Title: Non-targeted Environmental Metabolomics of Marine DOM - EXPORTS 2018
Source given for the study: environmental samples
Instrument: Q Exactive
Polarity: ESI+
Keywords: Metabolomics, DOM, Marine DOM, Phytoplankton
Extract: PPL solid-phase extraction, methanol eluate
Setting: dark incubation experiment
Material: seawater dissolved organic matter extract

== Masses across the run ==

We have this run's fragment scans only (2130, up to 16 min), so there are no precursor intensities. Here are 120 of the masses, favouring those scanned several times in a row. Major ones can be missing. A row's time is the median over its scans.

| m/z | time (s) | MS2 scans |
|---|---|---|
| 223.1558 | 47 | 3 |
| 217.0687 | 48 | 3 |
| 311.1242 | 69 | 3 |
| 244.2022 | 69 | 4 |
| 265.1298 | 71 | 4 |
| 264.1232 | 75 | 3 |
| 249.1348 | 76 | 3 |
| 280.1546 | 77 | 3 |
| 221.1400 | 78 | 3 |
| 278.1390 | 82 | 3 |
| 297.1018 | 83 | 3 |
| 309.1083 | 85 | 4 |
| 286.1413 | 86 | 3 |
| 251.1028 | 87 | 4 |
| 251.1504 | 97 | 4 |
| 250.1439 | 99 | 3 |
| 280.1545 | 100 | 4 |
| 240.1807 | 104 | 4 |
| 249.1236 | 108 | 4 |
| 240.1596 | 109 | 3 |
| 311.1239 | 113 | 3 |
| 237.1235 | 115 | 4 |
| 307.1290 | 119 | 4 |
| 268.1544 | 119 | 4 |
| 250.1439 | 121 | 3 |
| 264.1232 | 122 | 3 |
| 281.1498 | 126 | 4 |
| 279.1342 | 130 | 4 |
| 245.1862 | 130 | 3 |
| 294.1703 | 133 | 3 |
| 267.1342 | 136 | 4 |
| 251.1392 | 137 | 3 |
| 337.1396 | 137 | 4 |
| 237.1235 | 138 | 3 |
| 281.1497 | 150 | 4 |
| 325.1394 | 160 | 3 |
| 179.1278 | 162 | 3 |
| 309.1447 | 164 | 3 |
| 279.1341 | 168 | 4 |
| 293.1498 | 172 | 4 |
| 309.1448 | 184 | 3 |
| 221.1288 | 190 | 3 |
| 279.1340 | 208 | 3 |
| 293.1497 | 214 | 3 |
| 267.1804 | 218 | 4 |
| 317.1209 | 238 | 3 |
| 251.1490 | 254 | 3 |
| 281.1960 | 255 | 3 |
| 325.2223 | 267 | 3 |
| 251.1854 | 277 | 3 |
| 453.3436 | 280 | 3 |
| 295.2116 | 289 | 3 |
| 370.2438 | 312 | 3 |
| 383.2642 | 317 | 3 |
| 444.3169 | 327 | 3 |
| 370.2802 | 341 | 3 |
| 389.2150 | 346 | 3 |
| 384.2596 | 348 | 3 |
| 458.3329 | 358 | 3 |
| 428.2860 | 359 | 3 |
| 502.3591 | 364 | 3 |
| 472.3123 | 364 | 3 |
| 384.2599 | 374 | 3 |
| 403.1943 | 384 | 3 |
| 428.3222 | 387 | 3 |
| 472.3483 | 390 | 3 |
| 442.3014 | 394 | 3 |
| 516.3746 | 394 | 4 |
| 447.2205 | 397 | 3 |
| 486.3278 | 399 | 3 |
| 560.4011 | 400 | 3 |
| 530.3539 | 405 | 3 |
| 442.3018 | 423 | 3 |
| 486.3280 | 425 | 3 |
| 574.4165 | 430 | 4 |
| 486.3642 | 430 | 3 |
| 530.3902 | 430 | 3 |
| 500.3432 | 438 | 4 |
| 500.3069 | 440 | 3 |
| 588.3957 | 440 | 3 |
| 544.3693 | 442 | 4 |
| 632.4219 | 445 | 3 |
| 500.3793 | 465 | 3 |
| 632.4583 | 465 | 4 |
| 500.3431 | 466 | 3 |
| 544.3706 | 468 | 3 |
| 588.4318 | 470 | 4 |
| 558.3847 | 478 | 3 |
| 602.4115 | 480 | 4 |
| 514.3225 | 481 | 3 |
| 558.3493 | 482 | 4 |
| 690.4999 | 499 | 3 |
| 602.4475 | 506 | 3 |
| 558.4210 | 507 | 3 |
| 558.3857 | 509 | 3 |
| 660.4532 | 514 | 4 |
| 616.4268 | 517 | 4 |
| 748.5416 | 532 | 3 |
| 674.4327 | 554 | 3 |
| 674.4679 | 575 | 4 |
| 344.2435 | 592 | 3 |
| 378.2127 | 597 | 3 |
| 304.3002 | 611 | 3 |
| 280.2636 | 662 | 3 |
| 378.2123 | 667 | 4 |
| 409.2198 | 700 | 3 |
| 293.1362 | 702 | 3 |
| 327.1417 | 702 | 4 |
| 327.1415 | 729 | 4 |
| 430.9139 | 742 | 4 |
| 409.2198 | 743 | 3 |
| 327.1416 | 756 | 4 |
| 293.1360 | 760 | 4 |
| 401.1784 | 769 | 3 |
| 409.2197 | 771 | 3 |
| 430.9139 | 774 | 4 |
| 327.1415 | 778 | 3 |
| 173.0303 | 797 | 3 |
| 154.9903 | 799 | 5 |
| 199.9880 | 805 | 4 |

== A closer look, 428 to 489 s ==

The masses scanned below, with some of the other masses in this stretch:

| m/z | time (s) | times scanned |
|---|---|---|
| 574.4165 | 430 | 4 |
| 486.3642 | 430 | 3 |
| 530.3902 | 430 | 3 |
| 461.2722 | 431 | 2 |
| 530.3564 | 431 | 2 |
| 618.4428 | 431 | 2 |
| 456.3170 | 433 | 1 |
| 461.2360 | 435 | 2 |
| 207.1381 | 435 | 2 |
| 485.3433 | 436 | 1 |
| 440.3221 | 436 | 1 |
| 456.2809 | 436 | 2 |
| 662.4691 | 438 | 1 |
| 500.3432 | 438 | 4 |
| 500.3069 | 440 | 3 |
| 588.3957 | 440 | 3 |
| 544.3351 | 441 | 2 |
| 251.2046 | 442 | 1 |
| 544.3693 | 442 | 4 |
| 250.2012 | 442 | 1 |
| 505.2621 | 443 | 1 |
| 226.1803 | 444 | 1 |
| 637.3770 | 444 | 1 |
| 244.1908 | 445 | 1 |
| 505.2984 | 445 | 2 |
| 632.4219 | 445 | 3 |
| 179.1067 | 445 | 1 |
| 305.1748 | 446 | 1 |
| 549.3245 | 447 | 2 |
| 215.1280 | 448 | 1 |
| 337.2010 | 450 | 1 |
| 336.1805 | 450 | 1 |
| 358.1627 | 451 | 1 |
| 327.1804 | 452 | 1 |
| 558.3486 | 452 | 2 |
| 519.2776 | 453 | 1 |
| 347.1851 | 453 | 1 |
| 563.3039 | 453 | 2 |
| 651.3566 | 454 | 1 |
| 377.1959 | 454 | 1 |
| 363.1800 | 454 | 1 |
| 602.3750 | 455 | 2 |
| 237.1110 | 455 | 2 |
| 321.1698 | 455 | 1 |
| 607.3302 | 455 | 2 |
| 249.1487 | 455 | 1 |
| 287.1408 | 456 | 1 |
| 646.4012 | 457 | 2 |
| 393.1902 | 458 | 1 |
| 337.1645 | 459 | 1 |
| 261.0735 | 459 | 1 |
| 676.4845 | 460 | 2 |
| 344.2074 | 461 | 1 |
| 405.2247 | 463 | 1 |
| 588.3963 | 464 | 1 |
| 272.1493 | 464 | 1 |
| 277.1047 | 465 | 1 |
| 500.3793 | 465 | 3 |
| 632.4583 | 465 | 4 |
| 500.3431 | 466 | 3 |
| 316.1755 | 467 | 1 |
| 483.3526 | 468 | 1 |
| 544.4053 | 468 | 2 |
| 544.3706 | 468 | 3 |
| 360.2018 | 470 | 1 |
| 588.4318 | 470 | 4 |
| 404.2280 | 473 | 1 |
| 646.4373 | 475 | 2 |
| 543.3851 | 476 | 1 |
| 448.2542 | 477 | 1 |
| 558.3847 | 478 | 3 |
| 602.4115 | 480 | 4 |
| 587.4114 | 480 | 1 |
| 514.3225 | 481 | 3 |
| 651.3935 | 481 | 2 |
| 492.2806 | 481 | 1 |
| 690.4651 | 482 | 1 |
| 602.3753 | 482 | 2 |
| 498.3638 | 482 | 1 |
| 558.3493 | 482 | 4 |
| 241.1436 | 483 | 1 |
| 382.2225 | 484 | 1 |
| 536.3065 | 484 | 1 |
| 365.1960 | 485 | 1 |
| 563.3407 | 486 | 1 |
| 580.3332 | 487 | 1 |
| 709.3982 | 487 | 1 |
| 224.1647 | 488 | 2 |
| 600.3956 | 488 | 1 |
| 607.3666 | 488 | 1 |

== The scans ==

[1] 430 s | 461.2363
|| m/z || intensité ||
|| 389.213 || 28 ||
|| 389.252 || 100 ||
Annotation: Likely formula C20H38O10 ([M+Na]+, ion C20H38NaO10+). Another ion of the same compound would help confirm this. Estimated probability 0.71.
Fragment ions:
389.252 = C18H38NaO7+ (C2O3 lost)

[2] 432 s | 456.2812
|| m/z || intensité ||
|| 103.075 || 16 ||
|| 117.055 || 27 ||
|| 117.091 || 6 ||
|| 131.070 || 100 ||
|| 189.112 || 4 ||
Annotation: Elutes with scan 1, and the two masses fit one molecule, C20H38O10, as [M+Na]+ there and [M+NH4]+ here. That would make the ion C20H42NO10+.
Fragment ions:
103.075 = C5H11O2+
117.055 = C5H9O3+
117.091 = C6H13O2+
131.070 = C6H11O3+
189.112 = C9H17O4+

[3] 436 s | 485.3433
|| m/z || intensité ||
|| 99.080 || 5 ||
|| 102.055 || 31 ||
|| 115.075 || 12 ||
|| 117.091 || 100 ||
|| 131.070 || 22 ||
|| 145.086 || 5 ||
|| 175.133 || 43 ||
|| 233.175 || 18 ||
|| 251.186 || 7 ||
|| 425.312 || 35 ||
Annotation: Best ion formula, uncertain: C22H49N2O9+. Estimated probability 0.53.
Fragment ions:
99.080 = C6H11O+
102.055 = C4H8NO2+
115.075 = C6H11O2+
117.091 = C6H13O2+
131.070 = C6H11O3+
145.086 = C7H13O3+
175.133 = C9H19O3+
233.175 = C12H25O4+
251.186 = C12H27O5+
425.312 = C21H45O8+ (CH4N2O lost)

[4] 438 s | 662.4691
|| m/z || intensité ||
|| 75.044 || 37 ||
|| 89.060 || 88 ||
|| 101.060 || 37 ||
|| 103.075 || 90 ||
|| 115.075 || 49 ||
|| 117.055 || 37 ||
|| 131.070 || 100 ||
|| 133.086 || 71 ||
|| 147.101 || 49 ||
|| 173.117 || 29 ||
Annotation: Likely formula C31H64O13 ([M+NH4]+, ion C31H68NO13+). Estimated probability 0.81. Likely class: Organooxygen compounds.
Fragment ions:
75.044 = C3H7O2+
89.060 = C4H9O2+
101.060 = C5H9O2+
103.075 = C5H11O2+
115.075 = C6H11O2+
117.055 = C5H9O3+
131.070 = C6H11O3+
133.086 = C6H13O3+
147.101 = C7H15O3+
173.117 = C9H17O3+

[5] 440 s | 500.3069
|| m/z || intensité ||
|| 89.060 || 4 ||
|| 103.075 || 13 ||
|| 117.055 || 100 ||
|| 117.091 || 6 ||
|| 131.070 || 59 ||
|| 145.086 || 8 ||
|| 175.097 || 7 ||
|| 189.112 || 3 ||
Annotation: Best ion formula, uncertain: C22H46NO11+. Estimated probability 0.67.
Fragment ions:
89.060 = C4H9O2+
103.075 = C5H11O2+
117.055 = C5H9O3+
117.091 = C6H13O2+
131.070 = C6H11O3+
145.086 = C7H13O3+
175.097 = C8H15O4+

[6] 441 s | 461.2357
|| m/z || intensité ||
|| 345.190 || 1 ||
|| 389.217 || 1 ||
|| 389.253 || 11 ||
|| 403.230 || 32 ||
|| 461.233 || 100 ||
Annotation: Formula candidates: C20H38NaO10+, score 0.39. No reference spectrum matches.

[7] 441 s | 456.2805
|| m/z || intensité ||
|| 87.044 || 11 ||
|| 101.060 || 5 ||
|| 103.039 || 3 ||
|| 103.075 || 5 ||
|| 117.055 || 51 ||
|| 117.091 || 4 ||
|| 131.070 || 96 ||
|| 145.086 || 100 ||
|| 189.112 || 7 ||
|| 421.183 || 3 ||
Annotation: Elutes with scan 1, and the two masses fit one molecule, C20H38O10, as [M+Na]+ there and [M+NH4]+ here. The ion is then C20H42NO10+.
Fragment ions:
87.044 = C4H7O2+
101.060 = C5H9O2+
103.075 = C5H11O2+
117.055 = C5H9O3+
117.091 = C6H13O2+
131.070 = C6H11O3+
145.086 = C7H13O3+
189.112 = C9H17O4+

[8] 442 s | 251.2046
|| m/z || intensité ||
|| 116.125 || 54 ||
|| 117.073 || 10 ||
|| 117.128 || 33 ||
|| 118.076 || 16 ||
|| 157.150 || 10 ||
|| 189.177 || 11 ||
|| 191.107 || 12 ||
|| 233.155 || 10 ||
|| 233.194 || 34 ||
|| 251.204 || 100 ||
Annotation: Mass differences fit H2O to 233.194. No confident formula. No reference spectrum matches.

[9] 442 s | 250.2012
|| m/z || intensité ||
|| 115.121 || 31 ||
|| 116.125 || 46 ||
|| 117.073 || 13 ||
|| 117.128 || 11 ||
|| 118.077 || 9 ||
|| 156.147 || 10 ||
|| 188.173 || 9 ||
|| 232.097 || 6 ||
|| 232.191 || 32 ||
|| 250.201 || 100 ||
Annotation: Best ion formula, uncertain: C12H28NO4+. Another ion of the same compound would help confirm this.

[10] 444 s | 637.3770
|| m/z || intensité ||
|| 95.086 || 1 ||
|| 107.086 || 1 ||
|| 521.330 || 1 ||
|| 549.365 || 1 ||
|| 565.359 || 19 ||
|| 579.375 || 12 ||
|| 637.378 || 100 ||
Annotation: Likely formula C29H58O13 ([M+Na]+, ion C29H58NaO13+). Estimated probability 0.88. Likely class: Carboxylic acids and derivatives. Another ion of the same compound would help confirm this.
Fragment ions:
521.330 = C24H50NaO10+ (C5H8O3 lost)
565.359 = C28H53O11+
579.375 = C29H55O11+
637.378 = precursor

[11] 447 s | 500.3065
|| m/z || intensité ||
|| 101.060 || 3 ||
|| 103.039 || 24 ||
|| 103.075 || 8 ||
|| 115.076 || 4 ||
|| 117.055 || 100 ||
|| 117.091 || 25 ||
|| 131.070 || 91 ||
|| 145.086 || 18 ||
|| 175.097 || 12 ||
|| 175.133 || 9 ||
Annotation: Best ion formula, uncertain: C22H46NO11+. Estimated probability 0.67.
Fragment ions:
103.039 = C4H7O3+
103.075 = C5H11O2+
117.055 = C5H9O3+
117.091 = C6H13O2+
131.070 = C6H11O3+
145.086 = C7H13O3+
175.097 = C8H15O4+
175.133 = C9H19O3+

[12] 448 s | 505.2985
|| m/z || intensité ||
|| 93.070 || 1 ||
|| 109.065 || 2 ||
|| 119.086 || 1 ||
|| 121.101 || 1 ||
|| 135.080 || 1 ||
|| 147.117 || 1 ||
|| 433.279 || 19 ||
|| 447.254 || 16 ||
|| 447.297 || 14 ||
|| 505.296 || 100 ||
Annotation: Likely formula C23H46O10 ([M+Na]+, ion C23H46NaO10+). Another ion of the same compound would help confirm this. Estimated probability 0.89.
Fragment ions:
93.070 = C7H9+
109.065 = C7H9O+
119.086 = C9H11+
121.101 = C9H13+
135.080 = C9H11O+
147.117 = C11H15+
433.279 = C22H41O8+
447.297 = C23H43O8+
505.296 = precursor

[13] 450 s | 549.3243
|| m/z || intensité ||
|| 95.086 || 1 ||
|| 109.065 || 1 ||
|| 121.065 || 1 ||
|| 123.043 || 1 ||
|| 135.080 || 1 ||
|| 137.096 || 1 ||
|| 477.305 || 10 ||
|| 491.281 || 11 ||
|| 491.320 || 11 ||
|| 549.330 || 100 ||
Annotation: Low-mass fragments fit 137.096 C9H13O+, 135.080 C9H11O+, 121.065 C8H9O+, 109.065 C7H9O+, 95.086 C7H11+. No confident formula. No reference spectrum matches.

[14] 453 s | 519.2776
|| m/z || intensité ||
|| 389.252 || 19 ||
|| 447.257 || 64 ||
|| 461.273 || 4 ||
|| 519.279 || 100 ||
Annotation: Best ion formula, uncertain: C23H44NaO11+. Estimated probability 0.79.
Fragment ions:
389.252 = C20H37O7+ (C3H7NaO4 lost)
447.257 = C20H40NaO9+ (C3H4O2 lost)
461.273 = C21H42NaO9+ (C2H2O2 lost)
519.279 = precursor

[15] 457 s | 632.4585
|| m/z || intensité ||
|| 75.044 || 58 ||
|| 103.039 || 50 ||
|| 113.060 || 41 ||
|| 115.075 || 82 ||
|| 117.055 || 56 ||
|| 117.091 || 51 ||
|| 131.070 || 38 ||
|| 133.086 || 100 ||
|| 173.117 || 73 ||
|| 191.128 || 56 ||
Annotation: [M+NH4]+ of C30H62O12; a weak lead is CC(O)COC(C)COC(C)COC(COCC(C)OCC(C)OC(C)CO)COCC(C)OCC(C)OC(C)CO or something close to it. Estimated probability 0.50.
Fragment ions:
75.044 = C3H7O2+
103.039 = C4H7O3+
113.060 = C6H9O2+
115.075 = C6H11O2+
117.055 = C5H9O3+
117.091 = C6H13O2+
131.070 = C6H11O3+
133.086 = C6H13O3+
173.117 = C9H17O3+
191.128 = C9H19O4+

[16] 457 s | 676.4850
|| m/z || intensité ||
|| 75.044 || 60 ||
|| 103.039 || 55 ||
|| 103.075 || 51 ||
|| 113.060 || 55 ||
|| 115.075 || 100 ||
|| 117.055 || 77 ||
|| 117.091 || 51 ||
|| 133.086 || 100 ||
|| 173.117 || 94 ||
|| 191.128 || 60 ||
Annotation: Likely formula C32H66O13 ([M+NH4]+, ion C32H70NO13+). Estimated probability 0.86.
Fragment ions:
75.044 = C3H7O2+
103.039 = C4H7O3+
103.075 = C5H11O2+
113.060 = C6H9O2+
115.075 = C6H11O2+
117.055 = C5H9O3+
117.091 = C6H13O2+
133.086 = C6H13O3+
173.117 = C9H17O3+
191.128 = C9H19O4+

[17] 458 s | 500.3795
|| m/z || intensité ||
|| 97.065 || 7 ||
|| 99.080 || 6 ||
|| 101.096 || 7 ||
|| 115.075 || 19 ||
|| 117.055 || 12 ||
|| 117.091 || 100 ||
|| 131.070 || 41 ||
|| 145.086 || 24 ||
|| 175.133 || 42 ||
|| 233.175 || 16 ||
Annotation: [M+NH4]+ of C24H50O9; probably PPG (8), CC(O)COC(C)COC(C)COC(C)COC(C)COC(C)COC(C)COC(C)CO or a near isomer. Estimated probability 0.77. Likely class: Organooxygen compounds.
Structure candidates for C24H50O9 [M+NH4]+, most likely first:
PPG (8), CC(O)COC(C)COC(C)COC(C)COC(C)COC(C)COC(C)COC(C)CO: 0.22
OCCCOCCCOCCCOCCCOCCCOCCCOCCCOCCCO: 0.10
not listed: 0.68
Fragment ions:
97.065 = C6H9O+
99.080 = C6H11O+
101.096 = C6H13O+
115.075 = C6H11O2+
117.055 = C5H9O3+
117.091 = C6H13O2+
131.070 = C6H11O3+
145.086 = C7H13O3+
175.133 = C9H19O3+
233.175 = C12H25O4+

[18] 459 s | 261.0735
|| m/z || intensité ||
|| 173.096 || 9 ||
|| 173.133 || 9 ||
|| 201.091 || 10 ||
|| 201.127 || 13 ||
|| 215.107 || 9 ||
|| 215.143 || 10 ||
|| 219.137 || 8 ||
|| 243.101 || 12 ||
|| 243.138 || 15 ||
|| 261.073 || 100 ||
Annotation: Likely formula C12H14O5 ([M+Na]+, ion C12H14NaO5+).

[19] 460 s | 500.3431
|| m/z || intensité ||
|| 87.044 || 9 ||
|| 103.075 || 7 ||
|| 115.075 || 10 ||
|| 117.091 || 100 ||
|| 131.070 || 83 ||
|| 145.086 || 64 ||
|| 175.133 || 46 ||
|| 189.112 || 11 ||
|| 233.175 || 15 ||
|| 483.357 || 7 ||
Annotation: Likely formula C23H46O10 ([M+NH4]+, ion C23H50NO10+). Estimated probability 0.71.
Fragment ions:
87.044 = C4H7O2+
103.075 = C5H11O2+
115.075 = C6H11O2+
117.091 = C6H13O2+
131.070 = C6H11O3+
145.086 = C7H13O3+
175.133 = C9H19O3+
189.112 = C9H17O4+
233.175 = C12H25O4+

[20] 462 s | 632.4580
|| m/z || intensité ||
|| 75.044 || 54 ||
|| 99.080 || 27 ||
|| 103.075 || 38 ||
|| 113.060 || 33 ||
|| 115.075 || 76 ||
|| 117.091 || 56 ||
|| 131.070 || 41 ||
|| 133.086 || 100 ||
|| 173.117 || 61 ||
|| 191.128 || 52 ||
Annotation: [M+NH4]+ of C30H62O12; a weak lead is CC(O)COC(C)COC(C)COC(COCC(C)OCC(C)OC(C)CO)COCC(C)OCC(C)OC(C)CO or something close to it. Estimated probability 0.50.
Fragment ions:
75.044 = C3H7O2+
99.080 = C6H11O+
103.075 = C5H11O2+
113.060 = C6H9O2+
115.075 = C6H11O2+
117.091 = C6H13O2+
131.070 = C6H11O3+
133.086 = C6H13O3+
173.117 = C9H17O3+
191.128 = C9H19O4+

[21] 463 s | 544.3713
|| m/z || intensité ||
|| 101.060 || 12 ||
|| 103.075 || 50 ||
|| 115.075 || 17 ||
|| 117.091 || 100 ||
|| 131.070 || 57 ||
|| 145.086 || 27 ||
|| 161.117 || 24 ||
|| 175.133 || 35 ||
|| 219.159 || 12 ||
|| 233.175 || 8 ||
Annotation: Low-mass fragments fit 161.117 C8H17O3+, 145.086 C7H13O3+, 131.070 C6H11O3+, 117.091 C6H13O2+, 115.075 C6H11O2+, 103.075 C5H11O2+, 101.060 C5H9O2+. No confident formula. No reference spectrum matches.

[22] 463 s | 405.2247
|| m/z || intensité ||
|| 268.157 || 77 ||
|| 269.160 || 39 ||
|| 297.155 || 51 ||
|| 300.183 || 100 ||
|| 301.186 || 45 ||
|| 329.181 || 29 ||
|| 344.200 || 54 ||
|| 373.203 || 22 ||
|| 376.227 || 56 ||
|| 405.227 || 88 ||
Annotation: No confident formula. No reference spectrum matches.

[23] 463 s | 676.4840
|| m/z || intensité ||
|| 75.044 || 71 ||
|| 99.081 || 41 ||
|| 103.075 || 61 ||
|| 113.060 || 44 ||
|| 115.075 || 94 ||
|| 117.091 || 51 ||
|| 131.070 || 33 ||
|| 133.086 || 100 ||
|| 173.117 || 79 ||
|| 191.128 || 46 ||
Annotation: Likely formula C32H66O13 ([M+NH4]+, ion C32H70NO13+). Estimated probability 0.86.
Fragment ions:
75.044 = C3H7O2+
99.081 = C6H11O+
103.075 = C5H11O2+
113.060 = C6H9O2+
115.075 = C6H11O2+
117.091 = C6H13O2+
131.070 = C6H11O3+
133.086 = C6H13O3+
173.117 = C9H17O3+
191.128 = C9H19O4+

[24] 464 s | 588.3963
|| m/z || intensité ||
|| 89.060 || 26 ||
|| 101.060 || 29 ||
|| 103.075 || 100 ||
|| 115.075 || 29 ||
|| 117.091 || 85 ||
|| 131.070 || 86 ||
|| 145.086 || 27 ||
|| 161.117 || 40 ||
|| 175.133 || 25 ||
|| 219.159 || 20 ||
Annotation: Low-mass fragments fit 161.117 C8H17O3+, 145.086 C7H13O3+, 131.070 C6H11O3+, 117.091 C6H13O2+, 115.075 C6H11O2+, 103.075 C5H11O2+, 101.060 C5H9O2+, 89.060 C4H9O2+. No confident formula. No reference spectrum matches.

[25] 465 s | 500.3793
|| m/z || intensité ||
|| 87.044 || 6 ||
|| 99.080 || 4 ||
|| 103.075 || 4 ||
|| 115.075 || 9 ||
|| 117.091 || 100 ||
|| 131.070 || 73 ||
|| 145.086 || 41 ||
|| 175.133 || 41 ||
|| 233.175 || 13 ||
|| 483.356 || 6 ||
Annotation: [M+NH4]+ of C24H50O9; probably PPG (8), CC(O)COC(C)COC(C)COC(C)COC(C)COC(C)COC(C)COC(C)CO or a near isomer. Estimated probability 0.78. Likely class: Organooxygen compounds.
Structure candidates for C24H50O9 [M+NH4]+, most likely first:
PPG (8), CC(O)COC(C)COC(C)COC(C)COC(C)COC(C)COC(C)COC(C)CO: 0.22
OCCCOCCCOCCCOCCCOCCCOCCCOCCCOCCCO: 0.10
not listed: 0.68
Fragment ions:
87.044 = C4H7O2+
99.080 = C6H11O+
115.075 = C6H11O2+
117.091 = C6H13O2+
131.070 = C6H11O3+
145.086 = C7H13O3+
175.133 = C9H19O3+
233.175 = C12H25O4+

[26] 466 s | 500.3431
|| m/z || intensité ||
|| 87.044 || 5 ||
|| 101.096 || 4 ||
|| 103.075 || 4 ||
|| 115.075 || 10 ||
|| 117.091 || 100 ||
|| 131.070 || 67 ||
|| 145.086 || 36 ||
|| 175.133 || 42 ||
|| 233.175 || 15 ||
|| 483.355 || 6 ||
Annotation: Likely formula C23H46O10 ([M+NH4]+, ion C23H50NO10+). Estimated probability 0.71.
Fragment ions:
87.044 = C4H7O2+
101.096 = C6H13O+
103.075 = C5H11O2+
115.075 = C6H11O2+
117.091 = C6H13O2+
131.070 = C6H11O3+
145.086 = C7H13O3+
175.133 = C9H19O3+
233.175 = C12H25O4+

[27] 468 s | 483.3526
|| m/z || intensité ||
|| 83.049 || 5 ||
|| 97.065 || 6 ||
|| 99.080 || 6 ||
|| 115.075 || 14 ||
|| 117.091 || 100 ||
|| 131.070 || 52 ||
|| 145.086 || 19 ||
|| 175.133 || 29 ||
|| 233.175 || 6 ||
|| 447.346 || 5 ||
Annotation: Elutes with scan 17, and the two masses fit one molecule, C24H50O9, as [M+NH4]+ there and [M+H]+ here. Tentatively PPG (8), CC(O)COC(C)COC(C)COC(C)COC(C)COC(C)COC(C)COC(C)CO (C24H50O9, [M+H]+). Estimated probability 0.57. Likely class: Organooxygen compounds.
Structure candidates for C24H50O9 [M+H]+, most likely first:
PPG (8), CC(O)COC(C)COC(C)COC(C)COC(C)COC(C)COC(C)COC(C)CO: 0.57
CC(O)COC(C)COC(C)COC(C)COCC(C)OCC(C)OCC(C)OCC(C)O: 0.06
OCCCOCCCOCCCOCCCOCCCOCCCOCCCOCCCO: 0.06
not listed: 0.31
Fragment ions:
83.049 = C5H7O+
97.065 = C6H9O+
99.080 = C6H11O+
115.075 = C6H11O2+
117.091 = C6H13O2+
131.070 = C6H11O3+
145.086 = C7H13O3+
175.133 = C9H19O3+
233.175 = C12H25O4+

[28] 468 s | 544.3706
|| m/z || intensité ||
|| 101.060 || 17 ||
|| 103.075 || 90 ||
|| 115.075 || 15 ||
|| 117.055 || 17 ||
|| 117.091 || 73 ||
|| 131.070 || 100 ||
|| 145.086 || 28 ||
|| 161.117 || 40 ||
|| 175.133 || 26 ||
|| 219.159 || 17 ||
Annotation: Best ion formula, uncertain: C25H54NO11+. The call may need more than this one scan. Estimated probability 0.60.
Fragment ions:
101.060 = C5H9O2+
103.075 = C5H11O2+
115.075 = C6H11O2+
117.055 = C5H9O3+
117.091 = C6H13O2+
131.070 = C6H11O3+
145.086 = C7H13O3+
161.117 = C8H17O3+
175.133 = C9H19O3+
219.159 = C11H23O4+

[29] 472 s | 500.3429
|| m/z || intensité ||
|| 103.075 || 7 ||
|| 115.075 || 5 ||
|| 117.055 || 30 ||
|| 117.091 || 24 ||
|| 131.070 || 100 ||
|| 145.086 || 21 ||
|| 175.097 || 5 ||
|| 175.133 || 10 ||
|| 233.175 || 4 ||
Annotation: Best ion formula, uncertain: C23H50NO10+. Estimated probability 0.71.
Fragment ions:
103.075 = C5H11O2+
115.075 = C6H11O2+
117.055 = C5H9O3+
117.091 = C6H13O2+
131.070 = C6H11O3+
145.086 = C7H13O3+
175.097 = C8H15O4+
175.133 = C9H19O3+

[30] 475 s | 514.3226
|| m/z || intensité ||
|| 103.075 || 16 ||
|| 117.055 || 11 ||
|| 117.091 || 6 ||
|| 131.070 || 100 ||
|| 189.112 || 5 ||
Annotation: Likely formula C23H44O11 ([M+NH4]+, ion C23H48NO11+). Estimated probability 0.87.
Fragment ions:
103.075 = C5H11O2+
117.055 = C5H9O3+
117.091 = C6H13O2+
131.070 = C6H11O3+
189.112 = C9H17O4+

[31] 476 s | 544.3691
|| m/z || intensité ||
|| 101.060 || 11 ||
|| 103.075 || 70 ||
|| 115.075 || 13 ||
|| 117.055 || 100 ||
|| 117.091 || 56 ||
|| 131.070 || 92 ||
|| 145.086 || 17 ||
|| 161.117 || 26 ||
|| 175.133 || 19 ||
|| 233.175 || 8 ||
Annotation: Best ion formula, uncertain: C25H54NO11+. The call may need more than this one scan. Estimated probability 0.67.
Fragment ions:
101.060 = C5H9O2+
103.075 = C5H11O2+
115.075 = C6H11O2+
117.055 = C5H9O3+
117.091 = C6H13O2+
131.070 = C6H11O3+
145.086 = C7H13O3+
161.117 = C8H17O3+
175.133 = C9H19O3+
233.175 = C12H25O4+

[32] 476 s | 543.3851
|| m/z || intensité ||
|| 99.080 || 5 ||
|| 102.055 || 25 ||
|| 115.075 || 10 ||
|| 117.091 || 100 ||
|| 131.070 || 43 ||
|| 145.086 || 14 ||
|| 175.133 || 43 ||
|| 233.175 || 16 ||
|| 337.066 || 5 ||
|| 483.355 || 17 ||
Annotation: Low-mass fragments fit 145.086 C7H13O3+, 131.070 C6H11O3+, 117.091 C6H13O2+, 115.075 C6H11O2+, 102.055 C4H8NO2+. No confident formula. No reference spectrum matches.

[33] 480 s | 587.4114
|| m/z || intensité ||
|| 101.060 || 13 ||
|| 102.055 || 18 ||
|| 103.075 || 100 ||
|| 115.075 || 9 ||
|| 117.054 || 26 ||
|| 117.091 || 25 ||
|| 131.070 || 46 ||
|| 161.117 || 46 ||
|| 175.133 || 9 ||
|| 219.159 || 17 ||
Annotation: Low-mass fragments fit 161.117 C8H17O3+, 131.070 C6H11O3+, 117.091 C6H13O2+, 117.054 C5H9O3+, 115.075 C6H11O2+, 103.075 C5H11O2+, 102.055 C4H8NO2+, 101.060 C5H9O2+. Formula candidates: C27H59N2O11+, score 0.09. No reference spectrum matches.

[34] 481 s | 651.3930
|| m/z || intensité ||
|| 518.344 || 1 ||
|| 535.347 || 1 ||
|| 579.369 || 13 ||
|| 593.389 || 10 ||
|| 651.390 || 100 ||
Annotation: Composition C30H60NaO13+; not identified further. Another ion of the same compound would help confirm this.

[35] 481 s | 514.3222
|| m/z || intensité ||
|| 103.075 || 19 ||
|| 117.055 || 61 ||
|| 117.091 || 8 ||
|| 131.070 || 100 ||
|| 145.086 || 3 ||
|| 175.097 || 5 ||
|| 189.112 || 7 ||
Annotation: Likely formula C23H44O11 ([M+NH4]+, ion C23H48NO11+). Estimated probability 0.86.
Fragment ions:
103.075 = C5H11O2+
117.055 = C5H9O3+
117.091 = C6H13O2+
131.070 = C6H11O3+
175.097 = C8H15O4+
189.112 = C9H17O4+

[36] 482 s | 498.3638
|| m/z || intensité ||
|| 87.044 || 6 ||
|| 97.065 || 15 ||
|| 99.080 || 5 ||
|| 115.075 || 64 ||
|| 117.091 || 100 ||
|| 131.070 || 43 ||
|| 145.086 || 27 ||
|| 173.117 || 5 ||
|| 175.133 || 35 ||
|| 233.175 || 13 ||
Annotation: Likely formula C24H48O9 ([M+NH4]+, ion C24H52NO9+). Estimated probability 0.87.
Fragment ions:
87.044 = C4H7O2+
97.065 = C6H9O+
99.080 = C6H11O+
115.075 = C6H11O2+
117.091 = C6H13O2+
131.070 = C6H11O3+
145.086 = C7H13O3+
173.117 = C9H17O3+
175.133 = C9H19O3+
233.175 = C12H25O4+

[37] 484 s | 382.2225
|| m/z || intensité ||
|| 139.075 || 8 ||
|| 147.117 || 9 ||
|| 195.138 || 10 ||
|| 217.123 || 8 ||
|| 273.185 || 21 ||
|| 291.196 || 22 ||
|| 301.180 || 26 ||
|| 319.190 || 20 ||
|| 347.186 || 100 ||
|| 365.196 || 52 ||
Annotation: Likely formula C20H28O6 ([M+NH4]+, ion C20H32NO6+). Estimated probability 0.99.
Fragment ions:
139.075 = C8H11O2+
147.117 = C11H15+
195.138 = C12H19O2+ (C8H13NO4 lost)
217.123 = C14H17O2+ (C6H15NO4 lost)
273.185 = C18H25O2+ (C2H7NO4 lost)
291.196 = C18H27O3+ (C2H5NO3 lost)
301.180 = C19H25O3+
319.190 = C19H27O4+ (CH5NO2 lost)
347.186 = C20H27O5+ (H2O + NH3 lost)
365.196 = C20H29O6+ (NH3 lost)

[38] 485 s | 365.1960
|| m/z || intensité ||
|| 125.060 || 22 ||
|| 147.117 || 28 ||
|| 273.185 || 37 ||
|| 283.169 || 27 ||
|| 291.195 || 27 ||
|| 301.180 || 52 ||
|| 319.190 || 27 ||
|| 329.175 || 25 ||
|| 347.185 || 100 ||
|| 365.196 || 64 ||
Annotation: Appears at about the same time as scan 37, and together they fit one molecule, C20H28O6, as [M+NH4]+ there and [M+H]+ here. That would make the ion C20H29O6+.
Fragment ions:
125.060 = C7H9O2+
147.117 = C11H15+
273.185 = C18H25O2+ (C2H4O4 lost)
283.169 = C19H23O2+
291.195 = C18H27O3+ (C2H2O3 lost)
301.180 = C19H25O3+ (CH2O2 + H2O lost)
319.190 = C19H27O4+ (CH2O2 lost)
329.175 = C20H25O4+ (2 H2O lost)
347.185 = C20H27O5+ (H2O lost)
365.196 = precursor

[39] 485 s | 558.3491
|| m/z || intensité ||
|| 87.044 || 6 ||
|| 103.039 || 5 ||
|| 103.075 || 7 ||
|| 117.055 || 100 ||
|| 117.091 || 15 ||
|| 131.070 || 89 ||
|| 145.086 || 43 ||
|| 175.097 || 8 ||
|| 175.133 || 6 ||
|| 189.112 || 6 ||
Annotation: Likely formula C25H48O12 ([M+NH4]+, ion C25H52NO12+). Estimated probability 0.98.
Fragment ions:
87.044 = C4H7O2+
103.039 = C4H7O3+
103.075 = C5H11O2+
117.055 = C5H9O3+
117.091 = C6H13O2+
131.070 = C6H11O3+
145.086 = C7H13O3+
175.097 = C8H15O4+
175.133 = C9H19O3+
189.112 = C9H17O4+

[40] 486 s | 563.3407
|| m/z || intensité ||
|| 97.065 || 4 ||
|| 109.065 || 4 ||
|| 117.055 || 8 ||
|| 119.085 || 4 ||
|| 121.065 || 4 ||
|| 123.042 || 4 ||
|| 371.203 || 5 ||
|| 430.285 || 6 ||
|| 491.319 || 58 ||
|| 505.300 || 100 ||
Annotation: Composition C26H52NaO11+; not identified further. Another ion of the same compound would help confirm this.

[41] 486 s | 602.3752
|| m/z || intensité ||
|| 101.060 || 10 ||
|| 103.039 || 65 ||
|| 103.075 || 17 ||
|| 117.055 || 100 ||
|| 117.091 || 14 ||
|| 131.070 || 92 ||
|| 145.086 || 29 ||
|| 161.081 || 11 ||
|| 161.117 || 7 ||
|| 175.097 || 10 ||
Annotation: Likely formula C27H52O13 ([M+NH4]+, ion C27H56NO13+). Estimated probability 0.98.
Structure candidates for C27H52O13 [M+NH4]+, most likely first:
CCOC(=O)CCOCCOCCOCCOCCOCCOCCOCCOCCOCC(=O)OC(C)(C)C: 0.15
CC(C)(C)OC(=O)CCOCCOCCOCCOCCOCCOCCOCCOCCOCCOCC=O: 0.08
C=COCCOCCOCCOCCOCCOCCOCCOCCOCCOCCOCCC(=O)OCC: 0.03
not listed: 0.74
Fragment ions:
101.060 = C5H9O2+
103.039 = C4H7O3+
103.075 = C5H11O2+
117.055 = C5H9O3+
117.091 = C6H13O2+
131.070 = C6H11O3+
145.086 = C7H13O3+
161.081 = C7H13O4+
161.117 = C8H17O3+
175.097 = C8H15O4+

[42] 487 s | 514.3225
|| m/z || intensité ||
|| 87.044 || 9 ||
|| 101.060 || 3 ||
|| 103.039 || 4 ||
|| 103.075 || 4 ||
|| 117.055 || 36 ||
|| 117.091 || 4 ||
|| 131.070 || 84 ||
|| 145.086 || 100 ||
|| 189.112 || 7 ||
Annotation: Likely formula C23H44O11 ([M+NH4]+, ion C23H48NO11+). Estimated probability 0.97.
Structure candidates for C23H44O11 [M+NH4]+, most likely first:
C=COCCOCCOCCOCCOCCOCCOCCOCCOCCC(=O)OCC: 0.17
C=CCOCCOCCOCCOCCOCCOCCOCCOCCOCCC(=O)OC: 0.04
not listed: 0.79
Fragment ions:
87.044 = C4H7O2+
103.075 = C5H11O2+
117.055 = C5H9O3+
131.070 = C6H11O3+
145.086 = C7H13O3+
189.112 = C9H17O4+

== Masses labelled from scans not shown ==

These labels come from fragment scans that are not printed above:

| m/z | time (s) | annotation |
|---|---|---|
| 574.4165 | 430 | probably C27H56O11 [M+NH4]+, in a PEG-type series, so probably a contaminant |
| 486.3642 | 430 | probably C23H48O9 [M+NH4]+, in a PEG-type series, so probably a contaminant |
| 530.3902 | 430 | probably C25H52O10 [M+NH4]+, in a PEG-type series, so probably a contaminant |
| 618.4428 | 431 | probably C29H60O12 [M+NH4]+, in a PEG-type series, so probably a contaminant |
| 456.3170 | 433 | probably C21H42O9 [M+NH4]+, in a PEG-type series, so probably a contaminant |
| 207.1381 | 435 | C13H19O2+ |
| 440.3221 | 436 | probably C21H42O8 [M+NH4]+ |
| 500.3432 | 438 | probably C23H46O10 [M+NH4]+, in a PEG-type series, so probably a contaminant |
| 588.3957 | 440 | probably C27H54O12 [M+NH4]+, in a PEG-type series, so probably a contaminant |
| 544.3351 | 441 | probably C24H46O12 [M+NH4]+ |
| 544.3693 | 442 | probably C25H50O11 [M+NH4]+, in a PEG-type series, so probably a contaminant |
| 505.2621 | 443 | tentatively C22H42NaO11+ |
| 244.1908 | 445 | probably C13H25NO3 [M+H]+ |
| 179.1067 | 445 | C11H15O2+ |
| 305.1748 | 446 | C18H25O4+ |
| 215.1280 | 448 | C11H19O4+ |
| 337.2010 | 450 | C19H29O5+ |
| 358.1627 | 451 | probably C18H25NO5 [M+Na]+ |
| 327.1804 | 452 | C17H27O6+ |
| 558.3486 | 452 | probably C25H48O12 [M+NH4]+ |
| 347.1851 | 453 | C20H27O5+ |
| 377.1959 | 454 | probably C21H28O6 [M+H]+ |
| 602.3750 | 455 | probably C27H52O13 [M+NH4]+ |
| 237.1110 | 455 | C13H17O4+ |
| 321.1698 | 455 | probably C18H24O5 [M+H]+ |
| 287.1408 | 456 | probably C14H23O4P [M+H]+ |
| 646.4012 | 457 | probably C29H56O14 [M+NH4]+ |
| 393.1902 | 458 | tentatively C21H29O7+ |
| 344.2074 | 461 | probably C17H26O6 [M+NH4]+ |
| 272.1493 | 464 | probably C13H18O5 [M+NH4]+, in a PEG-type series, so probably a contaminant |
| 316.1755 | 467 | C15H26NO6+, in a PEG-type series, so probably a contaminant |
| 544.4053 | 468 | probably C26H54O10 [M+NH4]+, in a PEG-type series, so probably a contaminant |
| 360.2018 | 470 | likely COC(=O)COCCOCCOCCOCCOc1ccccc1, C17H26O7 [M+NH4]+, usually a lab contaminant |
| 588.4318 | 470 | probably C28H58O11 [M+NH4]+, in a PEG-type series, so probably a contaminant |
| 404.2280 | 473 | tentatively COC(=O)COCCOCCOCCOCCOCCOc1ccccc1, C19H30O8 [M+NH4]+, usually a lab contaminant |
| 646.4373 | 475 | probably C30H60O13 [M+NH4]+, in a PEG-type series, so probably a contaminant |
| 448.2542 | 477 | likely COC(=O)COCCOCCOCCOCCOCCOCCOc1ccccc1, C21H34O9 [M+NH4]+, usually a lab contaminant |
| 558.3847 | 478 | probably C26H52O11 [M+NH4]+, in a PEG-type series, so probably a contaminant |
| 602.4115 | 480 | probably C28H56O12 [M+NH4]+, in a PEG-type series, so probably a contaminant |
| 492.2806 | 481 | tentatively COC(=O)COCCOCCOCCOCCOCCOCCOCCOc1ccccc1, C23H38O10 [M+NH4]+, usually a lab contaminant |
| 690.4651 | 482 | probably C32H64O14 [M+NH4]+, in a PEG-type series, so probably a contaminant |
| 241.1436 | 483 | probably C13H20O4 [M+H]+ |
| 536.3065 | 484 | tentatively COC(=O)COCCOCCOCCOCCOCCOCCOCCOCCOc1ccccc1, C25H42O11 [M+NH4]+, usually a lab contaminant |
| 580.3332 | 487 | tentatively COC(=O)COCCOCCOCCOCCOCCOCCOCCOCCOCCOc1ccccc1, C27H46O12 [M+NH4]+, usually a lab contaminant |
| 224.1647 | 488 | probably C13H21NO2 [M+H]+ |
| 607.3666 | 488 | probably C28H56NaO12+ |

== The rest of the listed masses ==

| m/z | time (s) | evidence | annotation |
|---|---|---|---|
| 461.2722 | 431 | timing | probably [M+Na]+ of the molecule that gives 456.3170 (C21H42O9), in a PEG-type series, so probably a contaminant |
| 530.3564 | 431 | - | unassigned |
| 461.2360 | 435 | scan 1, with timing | probably [M+Na]+ of the molecule that gives 456.2809 (C20H38O10) |
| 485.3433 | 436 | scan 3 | tentatively C22H49N2O9+ |
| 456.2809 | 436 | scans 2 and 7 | probably C20H38O10 [M+NH4]+ |
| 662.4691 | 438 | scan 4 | probably C31H64O13 [M+NH4]+, in a PEG-type series, so probably a contaminant |
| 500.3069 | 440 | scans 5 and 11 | tentatively C22H46NO11+ |
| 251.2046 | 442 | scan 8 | unassigned |
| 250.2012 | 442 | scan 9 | tentatively C12H28NO4+ |
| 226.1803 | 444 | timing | probably [M+H-H2O]+ of the molecule that gives 244.1908 (C13H25NO3) |
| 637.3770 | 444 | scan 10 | probably C29H58O13 [M+Na]+ |
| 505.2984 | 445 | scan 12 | probably C23H46O10 [M+Na]+ |
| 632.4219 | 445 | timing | probably [M+NH4]+ of the molecule that gives 637.3770 (C29H58O13) |
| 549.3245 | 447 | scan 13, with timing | probably [M+Na]+ of the molecule that gives 544.3693 (C25H50O11), in a PEG-type series, so probably a contaminant |
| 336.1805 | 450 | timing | probably [M+H]+ of the molecule that gives 358.1627 (C18H25NO5) |
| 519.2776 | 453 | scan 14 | tentatively C23H44NaO11+ |
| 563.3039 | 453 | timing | probably [M+Na]+ of the molecule that gives 558.3486 (C25H48O12) |
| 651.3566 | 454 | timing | probably [M+Na]+ of the molecule that gives 646.4012 (C29H56O14) |
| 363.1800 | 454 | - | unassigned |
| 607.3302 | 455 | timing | probably [M+Na]+ of the molecule that gives 602.3750 (C27H52O13) |
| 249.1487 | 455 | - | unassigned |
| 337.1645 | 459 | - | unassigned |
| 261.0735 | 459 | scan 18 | probably C12H14O5 [M+Na]+ |
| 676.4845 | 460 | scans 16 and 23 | probably C32H66O13 [M+NH4]+, in a PEG-type series, so probably a contaminant |
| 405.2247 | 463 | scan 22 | unassigned |
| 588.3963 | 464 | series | likely an ethoxylated polymer, one of a series with steps of C2H4O |
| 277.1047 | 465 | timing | probably [M+Na]+ of the molecule that gives 272.1493 (C13H18O5), in a PEG-type series, so probably a contaminant |
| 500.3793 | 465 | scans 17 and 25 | likely PPG (8) or an isomer, C24H50O9 [M+NH4]+, usually a lab contaminant |
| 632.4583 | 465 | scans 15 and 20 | tentatively CC(O)COC(C)COC(C)COC(COCC(C)OCC(C)OC(C)CO)COCC(C)OCC(C)OC(C)CO or an isomer, C30H62O12 [M+NH4]+, usually a lab contaminant |
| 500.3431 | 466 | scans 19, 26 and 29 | probably C23H46O10 [M+NH4]+, in a PEG-type series, so probably a contaminant |
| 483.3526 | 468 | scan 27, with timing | probably [M+H]+ of the molecule that gives 500.3793 (likely PPG (8) or an isomer), usually a lab contaminant |
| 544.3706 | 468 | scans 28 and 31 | tentatively C25H54NO11+, in a PEG-type series, so probably a contaminant |
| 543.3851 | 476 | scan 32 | unassigned |
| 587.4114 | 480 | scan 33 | unassigned |
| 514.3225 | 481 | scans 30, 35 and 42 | probably C23H44O11 [M+NH4]+ |
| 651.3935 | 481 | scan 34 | probably C30H60NaO13+ |
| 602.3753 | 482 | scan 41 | probably C27H52O13 [M+NH4]+ |
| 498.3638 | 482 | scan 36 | probably C24H48O9 [M+NH4]+ |
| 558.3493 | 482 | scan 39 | probably C25H48O12 [M+NH4]+ |
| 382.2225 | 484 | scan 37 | probably C20H28O6 [M+NH4]+ |
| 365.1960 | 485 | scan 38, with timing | probably [M+H]+ of the molecule that gives 382.2225 (C20H28O6) |
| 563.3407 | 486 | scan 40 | probably C26H52NaO11+ |
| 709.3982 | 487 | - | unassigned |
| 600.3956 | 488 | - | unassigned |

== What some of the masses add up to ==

- At 433 s, 2 masses probably come from one molecule, C21H42O9, in a PEG-type series, so probably a contaminant: 456.3170 [M+NH4]+ and 461.2722 [M+Na]+.
- At 436 s, 2 masses probably come from one molecule, C20H38O10: 456.2809 [M+NH4]+ and 461.2360 [M+Na]+.
- At 442 s, 2 masses probably come from one molecule, C25H50O11, in a PEG-type series, so probably a contaminant: 544.3693 [M+NH4]+ and 549.3245 [M+Na]+.
- At 444 s, 2 masses probably come from one molecule, C29H58O13: 637.3770 [M+Na]+ and 632.4219 [M+NH4]+.
- At 445 s, 2 masses probably come from one molecule, C13H25NO3: 244.1908 [M+H]+ and 226.1803 [M+H-H2O]+.
- At 451 s, 2 masses probably come from one molecule, C18H25NO5: 358.1627 [M+Na]+ and 336.1805 [M+H]+.
- At 452 s, 2 masses probably come from one molecule, C25H48O12: 558.3486 [M+NH4]+ and 563.3039 [M+Na]+.
- At 455 s, 2 masses probably come from one molecule, C27H52O13: 602.3750 [M+NH4]+ and 607.3302 [M+Na]+.
- At 457 s, 2 masses probably come from one molecule, C29H56O14: 646.4012 [M+NH4]+ and 651.3566 [M+Na]+.
- At 464 s, 2 masses probably come from one molecule, C13H18O5, in a PEG-type series, so probably a contaminant: 272.1493 [M+NH4]+ and 277.1047 [M+Na]+.
- At 465 s, 2 masses probably come from one molecule, likely PPG (8) or an isomer (C24H50O9), usually a lab contaminant: 500.3793 [M+NH4]+ and 483.3526 [M+H]+.
- At 484 s, 2 masses probably come from one molecule, C20H28O6: 382.2225 [M+NH4]+ and 365.1960 [M+H]+.